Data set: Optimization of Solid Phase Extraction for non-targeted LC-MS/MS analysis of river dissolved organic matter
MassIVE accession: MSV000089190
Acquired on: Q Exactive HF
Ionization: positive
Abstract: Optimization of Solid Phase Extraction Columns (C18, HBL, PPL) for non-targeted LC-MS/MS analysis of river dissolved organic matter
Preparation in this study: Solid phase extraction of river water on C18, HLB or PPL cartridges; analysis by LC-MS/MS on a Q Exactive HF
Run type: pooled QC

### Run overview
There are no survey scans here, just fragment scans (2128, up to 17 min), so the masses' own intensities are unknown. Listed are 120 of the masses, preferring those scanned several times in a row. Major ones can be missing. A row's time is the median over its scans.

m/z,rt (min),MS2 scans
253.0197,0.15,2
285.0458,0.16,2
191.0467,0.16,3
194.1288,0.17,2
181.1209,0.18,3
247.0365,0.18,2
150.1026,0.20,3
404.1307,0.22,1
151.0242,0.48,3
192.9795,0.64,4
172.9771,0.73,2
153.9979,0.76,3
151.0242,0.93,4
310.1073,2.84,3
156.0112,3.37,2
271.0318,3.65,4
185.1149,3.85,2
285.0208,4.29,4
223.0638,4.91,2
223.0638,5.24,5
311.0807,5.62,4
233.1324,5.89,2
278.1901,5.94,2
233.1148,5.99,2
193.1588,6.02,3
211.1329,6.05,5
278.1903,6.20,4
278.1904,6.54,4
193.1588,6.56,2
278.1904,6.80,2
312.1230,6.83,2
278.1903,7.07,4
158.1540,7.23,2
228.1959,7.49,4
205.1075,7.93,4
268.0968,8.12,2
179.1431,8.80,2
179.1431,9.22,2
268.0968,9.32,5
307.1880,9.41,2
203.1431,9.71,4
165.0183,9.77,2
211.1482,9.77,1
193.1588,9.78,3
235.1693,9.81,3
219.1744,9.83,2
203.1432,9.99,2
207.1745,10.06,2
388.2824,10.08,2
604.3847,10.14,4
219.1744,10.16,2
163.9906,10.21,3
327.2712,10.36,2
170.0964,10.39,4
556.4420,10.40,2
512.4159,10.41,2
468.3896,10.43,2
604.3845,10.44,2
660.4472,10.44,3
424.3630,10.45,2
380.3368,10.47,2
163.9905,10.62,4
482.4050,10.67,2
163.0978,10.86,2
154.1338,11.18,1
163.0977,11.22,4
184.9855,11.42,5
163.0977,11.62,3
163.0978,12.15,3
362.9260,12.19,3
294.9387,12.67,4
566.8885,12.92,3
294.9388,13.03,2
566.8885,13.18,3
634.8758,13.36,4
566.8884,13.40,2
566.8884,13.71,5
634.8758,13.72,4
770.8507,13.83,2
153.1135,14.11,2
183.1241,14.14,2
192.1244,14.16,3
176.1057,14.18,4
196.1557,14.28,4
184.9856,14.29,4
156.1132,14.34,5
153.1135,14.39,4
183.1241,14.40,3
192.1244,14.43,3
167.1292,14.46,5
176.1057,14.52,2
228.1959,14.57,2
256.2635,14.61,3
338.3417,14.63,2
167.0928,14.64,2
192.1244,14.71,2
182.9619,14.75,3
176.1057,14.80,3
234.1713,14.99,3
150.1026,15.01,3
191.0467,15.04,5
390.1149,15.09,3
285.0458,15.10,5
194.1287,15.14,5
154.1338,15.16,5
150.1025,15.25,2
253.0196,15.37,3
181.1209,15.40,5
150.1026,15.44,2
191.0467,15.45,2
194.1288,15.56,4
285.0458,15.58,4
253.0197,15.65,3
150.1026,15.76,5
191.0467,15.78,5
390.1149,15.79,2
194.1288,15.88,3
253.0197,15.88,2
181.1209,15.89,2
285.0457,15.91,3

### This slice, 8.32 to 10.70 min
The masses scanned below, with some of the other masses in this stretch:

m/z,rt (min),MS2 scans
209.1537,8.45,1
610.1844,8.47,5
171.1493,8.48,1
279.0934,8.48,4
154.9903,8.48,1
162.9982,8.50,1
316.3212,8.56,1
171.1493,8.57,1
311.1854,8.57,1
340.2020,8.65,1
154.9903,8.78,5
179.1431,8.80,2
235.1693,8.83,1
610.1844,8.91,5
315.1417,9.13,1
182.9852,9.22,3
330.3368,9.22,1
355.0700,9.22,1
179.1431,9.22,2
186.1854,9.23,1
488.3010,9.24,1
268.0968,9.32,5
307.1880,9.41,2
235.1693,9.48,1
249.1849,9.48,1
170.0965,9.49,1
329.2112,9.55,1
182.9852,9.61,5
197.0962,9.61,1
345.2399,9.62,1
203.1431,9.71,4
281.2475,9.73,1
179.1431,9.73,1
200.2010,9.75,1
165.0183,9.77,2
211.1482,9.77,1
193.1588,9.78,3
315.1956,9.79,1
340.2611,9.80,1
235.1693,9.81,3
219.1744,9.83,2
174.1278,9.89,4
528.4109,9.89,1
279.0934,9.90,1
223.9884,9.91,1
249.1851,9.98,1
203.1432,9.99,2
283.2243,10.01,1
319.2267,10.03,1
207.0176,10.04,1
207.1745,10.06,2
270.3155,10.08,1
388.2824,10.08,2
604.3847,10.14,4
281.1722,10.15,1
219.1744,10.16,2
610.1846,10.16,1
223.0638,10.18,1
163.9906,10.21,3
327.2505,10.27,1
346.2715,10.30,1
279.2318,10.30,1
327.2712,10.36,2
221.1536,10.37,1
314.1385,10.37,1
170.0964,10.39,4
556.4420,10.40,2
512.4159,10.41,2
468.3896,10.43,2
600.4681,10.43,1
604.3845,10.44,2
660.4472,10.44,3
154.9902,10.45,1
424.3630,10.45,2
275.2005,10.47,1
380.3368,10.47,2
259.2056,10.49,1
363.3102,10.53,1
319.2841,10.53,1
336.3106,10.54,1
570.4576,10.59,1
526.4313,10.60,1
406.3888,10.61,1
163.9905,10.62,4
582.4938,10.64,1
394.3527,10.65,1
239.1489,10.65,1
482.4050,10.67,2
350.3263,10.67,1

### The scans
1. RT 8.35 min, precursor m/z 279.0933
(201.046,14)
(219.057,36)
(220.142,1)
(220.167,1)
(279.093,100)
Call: Mass differences fit C6H6 to 201.046. C18H15OP, seen as [M+H]+; assigned to Triphenylphosphine oxide, O=P(c1ccccc1)(c1ccccc1)c1ccccc1.

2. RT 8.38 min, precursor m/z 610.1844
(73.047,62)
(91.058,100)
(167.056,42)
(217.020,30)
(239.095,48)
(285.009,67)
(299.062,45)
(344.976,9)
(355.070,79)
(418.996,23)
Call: Likely siloxane background ion.

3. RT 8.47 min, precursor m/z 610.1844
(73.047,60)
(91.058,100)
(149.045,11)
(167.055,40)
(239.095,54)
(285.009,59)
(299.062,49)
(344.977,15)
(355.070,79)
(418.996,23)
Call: Likely siloxane background ion.

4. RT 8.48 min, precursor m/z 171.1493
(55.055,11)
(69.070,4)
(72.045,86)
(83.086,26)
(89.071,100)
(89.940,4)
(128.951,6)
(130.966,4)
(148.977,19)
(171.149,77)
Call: Fragments: 89.071 C3H9N2O+, 83.086 C6H11+, 72.045 C3H6NO+, 55.055 C4H7+. Ion C9H19N2O+, likely [M+H]+ of C9H18N2O; structure open.
Candidates for C9H18N2O [M+H]+, with the chance of each:
3-Cyclohexyl-1,1-dimethylurea, CN(C)C(=O)NC1CCCCC1: 0.24
none of these: 0.76

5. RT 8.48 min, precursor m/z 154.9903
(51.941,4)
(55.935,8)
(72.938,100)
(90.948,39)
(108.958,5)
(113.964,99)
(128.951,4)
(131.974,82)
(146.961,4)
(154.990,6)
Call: Likely inorganic or metal-containing ion.

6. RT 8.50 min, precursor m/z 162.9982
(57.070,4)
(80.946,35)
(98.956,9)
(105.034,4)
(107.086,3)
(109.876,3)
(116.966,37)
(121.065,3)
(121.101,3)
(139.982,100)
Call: Likely inorganic or metal-containing ion.

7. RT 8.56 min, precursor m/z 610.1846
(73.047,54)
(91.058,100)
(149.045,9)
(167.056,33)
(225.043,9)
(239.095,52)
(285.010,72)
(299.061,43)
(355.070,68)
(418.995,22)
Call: Likely siloxane background ion.

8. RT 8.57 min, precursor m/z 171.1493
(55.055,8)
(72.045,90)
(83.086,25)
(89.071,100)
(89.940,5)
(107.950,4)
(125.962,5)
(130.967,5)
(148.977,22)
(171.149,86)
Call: Fragment formulas: 89.071 C3H9N2O+, 72.045 C3H6NO+. Ion C9H19N2O+, likely [M+H]+ of C9H18N2O; structure open.
Candidates for C9H18N2O [M+H]+, with the chance of each:
3-Cyclohexyl-1,1-dimethylurea, CN(C)C(=O)NC1CCCCC1: 0.23
none of these: 0.77

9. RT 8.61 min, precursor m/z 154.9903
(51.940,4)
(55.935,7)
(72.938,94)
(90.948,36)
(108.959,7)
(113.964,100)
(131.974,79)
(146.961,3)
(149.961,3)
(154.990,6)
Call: Likely inorganic or metal-containing ion.

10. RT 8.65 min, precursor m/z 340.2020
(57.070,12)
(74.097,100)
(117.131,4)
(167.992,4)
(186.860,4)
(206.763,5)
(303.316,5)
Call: Fragments: 74.097 C4H12N+, 57.070 C4H9+. Ion formula probably C20H26N3O2+.

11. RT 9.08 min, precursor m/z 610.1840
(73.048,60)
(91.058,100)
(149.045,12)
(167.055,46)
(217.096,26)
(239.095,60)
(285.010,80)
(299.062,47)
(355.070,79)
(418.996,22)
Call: Likely siloxane background ion.

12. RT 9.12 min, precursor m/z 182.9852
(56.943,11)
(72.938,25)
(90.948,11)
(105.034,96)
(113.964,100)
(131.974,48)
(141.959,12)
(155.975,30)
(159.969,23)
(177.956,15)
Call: Likely inorganic or metal-containing ion.

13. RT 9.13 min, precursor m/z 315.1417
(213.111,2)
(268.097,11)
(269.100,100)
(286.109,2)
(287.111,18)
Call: Mass differences fit C2H4 to 287.111, C2H6O to 269.100. The ion is C18H20NO4+. What was isolated is the M+1 isotope of that ion.

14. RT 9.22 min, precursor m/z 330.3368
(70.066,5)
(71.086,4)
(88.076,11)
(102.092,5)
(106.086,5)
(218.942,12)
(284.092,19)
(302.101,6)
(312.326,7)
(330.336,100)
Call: Mass differences fit H2O to 312.326. Assigned ions: 312.326 C20H42NO+, 71.086 C5H11+. The ion is C20H44NO2+.

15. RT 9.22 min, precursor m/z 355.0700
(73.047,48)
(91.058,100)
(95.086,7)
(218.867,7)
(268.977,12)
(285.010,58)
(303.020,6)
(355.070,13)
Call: Likely siloxane background ion.

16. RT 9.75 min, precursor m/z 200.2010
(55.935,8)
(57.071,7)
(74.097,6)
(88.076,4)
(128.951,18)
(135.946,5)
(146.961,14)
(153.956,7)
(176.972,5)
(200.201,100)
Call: Peaks explained: 88.076 C4H10NO+, 74.097 C4H12N+, 57.071 C4H9+. Ion formula probably C12H26NO+.

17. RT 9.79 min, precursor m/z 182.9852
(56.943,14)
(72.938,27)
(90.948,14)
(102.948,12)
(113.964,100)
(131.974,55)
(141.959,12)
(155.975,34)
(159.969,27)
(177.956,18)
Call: Likely inorganic or metal-containing ion.

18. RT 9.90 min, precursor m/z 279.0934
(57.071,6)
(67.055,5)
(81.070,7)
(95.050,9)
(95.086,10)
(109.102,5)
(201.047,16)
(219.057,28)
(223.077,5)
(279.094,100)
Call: Mass differences fit C6H6 to 201.047. Ion formula probably C18H16OP+.

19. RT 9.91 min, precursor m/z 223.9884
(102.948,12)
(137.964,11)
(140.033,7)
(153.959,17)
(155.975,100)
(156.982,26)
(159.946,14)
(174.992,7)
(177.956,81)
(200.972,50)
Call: Likely inorganic or metal-containing ion.

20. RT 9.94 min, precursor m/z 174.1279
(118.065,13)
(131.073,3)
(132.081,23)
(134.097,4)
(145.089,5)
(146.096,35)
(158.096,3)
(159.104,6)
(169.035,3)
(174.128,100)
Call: Mass differences fit C2H4 to 146.096, C3H6 to 132.081, C4H8 to 118.065. Peaks explained: 158.096 C11H12N+, 146.096 C10H12N+, 134.097 C9H12N+, 132.081 C9H10N+, 118.065 C8H8N+. Tentatively 2,2,4-Trimethyl-1,2-dihydroquinoline, CC1=CC(C)(C)Nc2ccccc21 or a related isomer (C12H15N, [M+H]+). Class: Quinolines and derivatives.
Candidates for C12H15N [M+H]+, with the chance of each:
2,2,4-Trimethyl-1,2-dihydroquinoline, CC1=CC(C)(C)Nc2ccccc21: 0.42
none of these: 0.58

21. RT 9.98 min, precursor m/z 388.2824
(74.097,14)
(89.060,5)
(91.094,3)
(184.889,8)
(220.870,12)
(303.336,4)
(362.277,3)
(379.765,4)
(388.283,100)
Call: No annotation.

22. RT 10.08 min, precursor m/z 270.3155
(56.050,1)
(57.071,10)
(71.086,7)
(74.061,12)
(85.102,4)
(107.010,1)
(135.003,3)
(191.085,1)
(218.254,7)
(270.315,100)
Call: Assigned ions: 71.086 C5H11+, 57.071 C4H9+. The ion is C18H40N+.

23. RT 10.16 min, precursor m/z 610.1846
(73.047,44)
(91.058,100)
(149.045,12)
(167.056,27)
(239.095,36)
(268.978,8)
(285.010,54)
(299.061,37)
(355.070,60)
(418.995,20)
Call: Likely siloxane background ion.

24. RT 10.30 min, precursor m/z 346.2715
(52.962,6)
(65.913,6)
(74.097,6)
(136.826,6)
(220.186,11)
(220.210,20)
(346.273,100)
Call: Ion formula probably C20H37NNaO2+. Another ion of the same compound would help confirm this.

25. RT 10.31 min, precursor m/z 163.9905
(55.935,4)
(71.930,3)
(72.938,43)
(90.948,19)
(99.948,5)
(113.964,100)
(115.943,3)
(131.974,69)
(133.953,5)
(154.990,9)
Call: Likely inorganic or metal-containing ion.

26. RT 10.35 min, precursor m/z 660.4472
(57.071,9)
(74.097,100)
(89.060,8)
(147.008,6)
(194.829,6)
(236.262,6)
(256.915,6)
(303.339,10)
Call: Fragment formulas: 74.097 C4H12N+, 57.071 C4H9+. Ion formula probably C38H62NO8+.

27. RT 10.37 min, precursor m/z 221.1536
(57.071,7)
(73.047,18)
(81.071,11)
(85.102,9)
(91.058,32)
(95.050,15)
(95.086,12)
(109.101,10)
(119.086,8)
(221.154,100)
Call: The ion is C14H21O2+.

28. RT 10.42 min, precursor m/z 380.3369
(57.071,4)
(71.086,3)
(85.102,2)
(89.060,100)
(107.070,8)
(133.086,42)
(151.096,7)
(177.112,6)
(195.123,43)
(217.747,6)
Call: Assigned product ions: 195.123 C8H19O5+, 151.096 C6H15O4+, 107.070 C4H11O3+. Tentatively 3,6,9,12-Tetraoxatetracosan-1-ol, CCCCCCCCCCCCOCCOCCOCCOCCO or a related isomer (C20H42O5, [M+NH4]+). Class: Organooxygen compounds.

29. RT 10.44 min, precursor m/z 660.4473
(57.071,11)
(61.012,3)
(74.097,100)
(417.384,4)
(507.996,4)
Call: Peaks explained: 74.097 C4H12N+, 57.071 C4H9+. Ion formula probably C38H62NO8+.

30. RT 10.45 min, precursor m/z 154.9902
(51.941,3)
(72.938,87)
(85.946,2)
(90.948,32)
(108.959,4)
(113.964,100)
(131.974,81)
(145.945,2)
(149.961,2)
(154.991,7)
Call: Likely inorganic or metal-containing ion.

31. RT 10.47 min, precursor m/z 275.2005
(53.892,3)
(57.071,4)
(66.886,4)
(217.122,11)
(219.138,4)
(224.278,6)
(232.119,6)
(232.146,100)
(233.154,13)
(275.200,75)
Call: Mass differences fit C3H6 to 233.154. Ion formula probably C18H27O2+.

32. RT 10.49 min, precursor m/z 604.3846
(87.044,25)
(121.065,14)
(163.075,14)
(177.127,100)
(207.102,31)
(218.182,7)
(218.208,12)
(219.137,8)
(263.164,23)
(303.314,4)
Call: [M+NH4]+ of C34H50O8, probably Cc1cc(CCC(=O)OCCOCCOCCOC(=O)CCc2cc(C)c(O)c(C(C)(C)C)c2)cc(C(C)(C)C)c1O. Class: Benzene and substituted derivatives.
Candidates for C34H50O8 [M+NH4]+, with the chance of each:
Cc1cc(CCC(=O)OCCOCCOCCOC(=O)CCc2cc(C)c(O)c(C(C)(C)C)c2)cc(C(C)(C)C)c1O: 0.83
none of these: 0.17

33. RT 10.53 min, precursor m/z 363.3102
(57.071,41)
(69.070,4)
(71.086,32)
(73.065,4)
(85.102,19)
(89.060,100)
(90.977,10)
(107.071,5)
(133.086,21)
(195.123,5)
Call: Appears at about the same time as scan 28, and together they fit one molecule, C20H42O5, as [M+NH4]+ there and [M+H]+ here. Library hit: 3,6,9,12-Tetraoxatetracosan-1-ol; C20H42O5; [M+H]+; CCCCCCCCCCCCOCCOCCOCCOCCO. Chain isomers are possible.

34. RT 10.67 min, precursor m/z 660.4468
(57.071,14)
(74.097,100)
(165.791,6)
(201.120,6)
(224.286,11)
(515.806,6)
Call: Assigned product ions: 74.097 C4H12N+, 57.071 C4H9+. Ion formula probably C38H62NO8+.

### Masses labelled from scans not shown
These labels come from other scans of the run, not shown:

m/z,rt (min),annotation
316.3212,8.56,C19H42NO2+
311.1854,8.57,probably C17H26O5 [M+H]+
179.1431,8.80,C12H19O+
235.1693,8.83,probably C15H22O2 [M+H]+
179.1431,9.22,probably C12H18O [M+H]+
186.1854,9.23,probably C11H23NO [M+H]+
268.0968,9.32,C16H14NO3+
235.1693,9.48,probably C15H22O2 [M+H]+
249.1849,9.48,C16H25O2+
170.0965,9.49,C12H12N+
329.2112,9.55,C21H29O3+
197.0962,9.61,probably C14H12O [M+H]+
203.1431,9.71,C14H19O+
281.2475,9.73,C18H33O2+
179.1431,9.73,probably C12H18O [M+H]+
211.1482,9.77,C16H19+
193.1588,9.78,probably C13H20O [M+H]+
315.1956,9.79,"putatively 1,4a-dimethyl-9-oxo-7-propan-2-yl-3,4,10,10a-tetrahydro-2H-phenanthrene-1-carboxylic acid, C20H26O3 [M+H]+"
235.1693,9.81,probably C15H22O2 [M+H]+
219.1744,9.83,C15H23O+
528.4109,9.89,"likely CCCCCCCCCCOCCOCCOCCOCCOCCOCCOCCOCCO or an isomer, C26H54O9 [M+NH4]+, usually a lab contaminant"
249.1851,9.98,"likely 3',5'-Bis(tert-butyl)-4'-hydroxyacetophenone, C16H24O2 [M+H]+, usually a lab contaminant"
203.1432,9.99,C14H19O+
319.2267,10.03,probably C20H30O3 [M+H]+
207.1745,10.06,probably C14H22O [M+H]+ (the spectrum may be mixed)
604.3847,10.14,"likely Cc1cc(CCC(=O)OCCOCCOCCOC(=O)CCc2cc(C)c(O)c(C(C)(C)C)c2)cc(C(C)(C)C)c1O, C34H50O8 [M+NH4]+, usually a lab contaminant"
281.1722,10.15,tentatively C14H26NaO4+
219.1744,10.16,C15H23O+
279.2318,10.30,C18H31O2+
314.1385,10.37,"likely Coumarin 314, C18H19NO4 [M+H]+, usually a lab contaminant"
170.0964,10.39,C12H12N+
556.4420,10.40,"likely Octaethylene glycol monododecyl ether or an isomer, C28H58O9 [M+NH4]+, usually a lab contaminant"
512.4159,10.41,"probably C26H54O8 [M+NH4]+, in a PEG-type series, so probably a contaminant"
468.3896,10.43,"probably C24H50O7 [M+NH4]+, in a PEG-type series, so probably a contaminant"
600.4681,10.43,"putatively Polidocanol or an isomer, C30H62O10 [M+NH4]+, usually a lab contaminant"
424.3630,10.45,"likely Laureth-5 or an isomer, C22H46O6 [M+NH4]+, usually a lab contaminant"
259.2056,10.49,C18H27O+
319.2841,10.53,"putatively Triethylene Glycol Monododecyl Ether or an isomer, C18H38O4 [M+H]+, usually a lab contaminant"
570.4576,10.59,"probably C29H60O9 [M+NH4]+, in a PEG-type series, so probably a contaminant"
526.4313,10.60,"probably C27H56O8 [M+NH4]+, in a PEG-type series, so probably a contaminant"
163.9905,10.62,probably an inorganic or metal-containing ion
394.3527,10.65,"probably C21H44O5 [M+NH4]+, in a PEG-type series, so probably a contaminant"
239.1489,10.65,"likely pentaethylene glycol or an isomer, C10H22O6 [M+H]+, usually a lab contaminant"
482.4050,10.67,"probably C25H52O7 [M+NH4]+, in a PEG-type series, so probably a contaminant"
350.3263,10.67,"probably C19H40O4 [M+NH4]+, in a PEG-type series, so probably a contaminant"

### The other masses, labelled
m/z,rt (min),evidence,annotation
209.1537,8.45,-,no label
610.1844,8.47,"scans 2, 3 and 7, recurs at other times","probably a siloxane background ion (perhaps background, or a peak's tail)"
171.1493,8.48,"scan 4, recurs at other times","probably C9H18N2O [M+H]+ (perhaps background, or a peak's tail)"
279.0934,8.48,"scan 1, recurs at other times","likely Triphenylphosphine oxide, C18H15OP [M+H]+, usually a lab contaminant (perhaps background, or a peak's tail)"
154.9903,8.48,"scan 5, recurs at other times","probably an inorganic or metal-containing ion (perhaps background, or a peak's tail)"
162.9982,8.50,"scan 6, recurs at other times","probably an inorganic or metal-containing ion (perhaps background, or a peak's tail)"
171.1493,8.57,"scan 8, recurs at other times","probably C9H18N2O [M+H]+ (perhaps background, or a peak's tail)"
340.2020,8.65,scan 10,tentatively C20H26N3O2+
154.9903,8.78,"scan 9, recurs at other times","probably an inorganic or metal-containing ion (perhaps background, or a peak's tail)"
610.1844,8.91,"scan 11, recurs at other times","probably a siloxane background ion (perhaps background, or a peak's tail)"
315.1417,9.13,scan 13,perhaps an isotope peak of C18H20NO4+
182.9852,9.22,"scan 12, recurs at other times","probably an inorganic or metal-containing ion (perhaps background, or a peak's tail)"
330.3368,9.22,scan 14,probably C20H44NO2+
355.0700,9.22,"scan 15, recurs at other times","probably a siloxane background ion (perhaps background, or a peak's tail)"
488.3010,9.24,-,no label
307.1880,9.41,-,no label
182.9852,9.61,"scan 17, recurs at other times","probably an inorganic or metal-containing ion (perhaps background, or a peak's tail)"
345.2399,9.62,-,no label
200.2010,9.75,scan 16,tentatively C12H26NO+
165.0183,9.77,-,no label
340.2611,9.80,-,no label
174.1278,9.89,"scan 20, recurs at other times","tentatively 2,2,4-Trimethyl-1,2-dihydroquinoline or an isomer, C12H15N [M+H]+, usually a lab contaminant (perhaps background, or a peak's tail)"
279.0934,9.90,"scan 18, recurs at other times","tentatively C18H16OP+ (perhaps background, or a peak's tail)"
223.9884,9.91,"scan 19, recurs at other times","probably an inorganic or metal-containing ion (perhaps background, or a peak's tail)"
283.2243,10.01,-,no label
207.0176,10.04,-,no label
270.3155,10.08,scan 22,probably C18H40N+
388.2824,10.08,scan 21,no label
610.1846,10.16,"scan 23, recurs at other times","probably a siloxane background ion (perhaps background, or a peak's tail)"
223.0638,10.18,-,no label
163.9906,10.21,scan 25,probably an inorganic or metal-containing ion
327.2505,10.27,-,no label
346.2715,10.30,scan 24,tentatively C20H37NNaO2+
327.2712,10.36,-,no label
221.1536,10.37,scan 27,C14H21O2+
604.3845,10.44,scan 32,"likely Cc1cc(CCC(=O)OCCOCCOCCOC(=O)CCc2cc(C)c(O)c(C(C)(C)C)c2)cc(C(C)(C)C)c1O, C34H50O8 [M+NH4]+, usually a lab contaminant"
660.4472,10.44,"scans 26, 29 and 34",tentatively C38H62NO8+
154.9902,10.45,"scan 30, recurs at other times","probably an inorganic or metal-containing ion (perhaps background, or a peak's tail)"
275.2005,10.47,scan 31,tentatively C18H27O2+
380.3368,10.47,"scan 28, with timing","probably [M+NH4]+ of the molecule that gives 363.3102 (putatively 3,6,9,12-Tetraoxatetracosan-1-ol or an isomer), usually a lab contaminant"
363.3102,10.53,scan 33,"putatively 3,6,9,12-Tetraoxatetracosan-1-ol or an isomer, C20H42O5 [M+H]+, usually a lab contaminant"
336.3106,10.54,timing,"probably [M+NH4]+ of the molecule that gives 319.2841 (putatively Triethylene Glycol Monododecyl Ether or an isomer), usually a lab contaminant"
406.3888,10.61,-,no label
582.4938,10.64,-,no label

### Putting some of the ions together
- At 10.53 min, 2 masses probably come from one molecule, putatively 3,6,9,12-Tetraoxatetracosan-1-ol or an isomer (C20H42O5), usually a lab contaminant: 363.3102 [M+H]+ and 380.3368 [M+NH4]+.
- At 10.53 min, 2 masses probably come from one molecule, putatively Triethylene Glycol Monododecyl Ether or an isomer (C18H38O4), usually a lab contaminant: 319.2841 [M+H]+ and 336.3106 [M+NH4]+.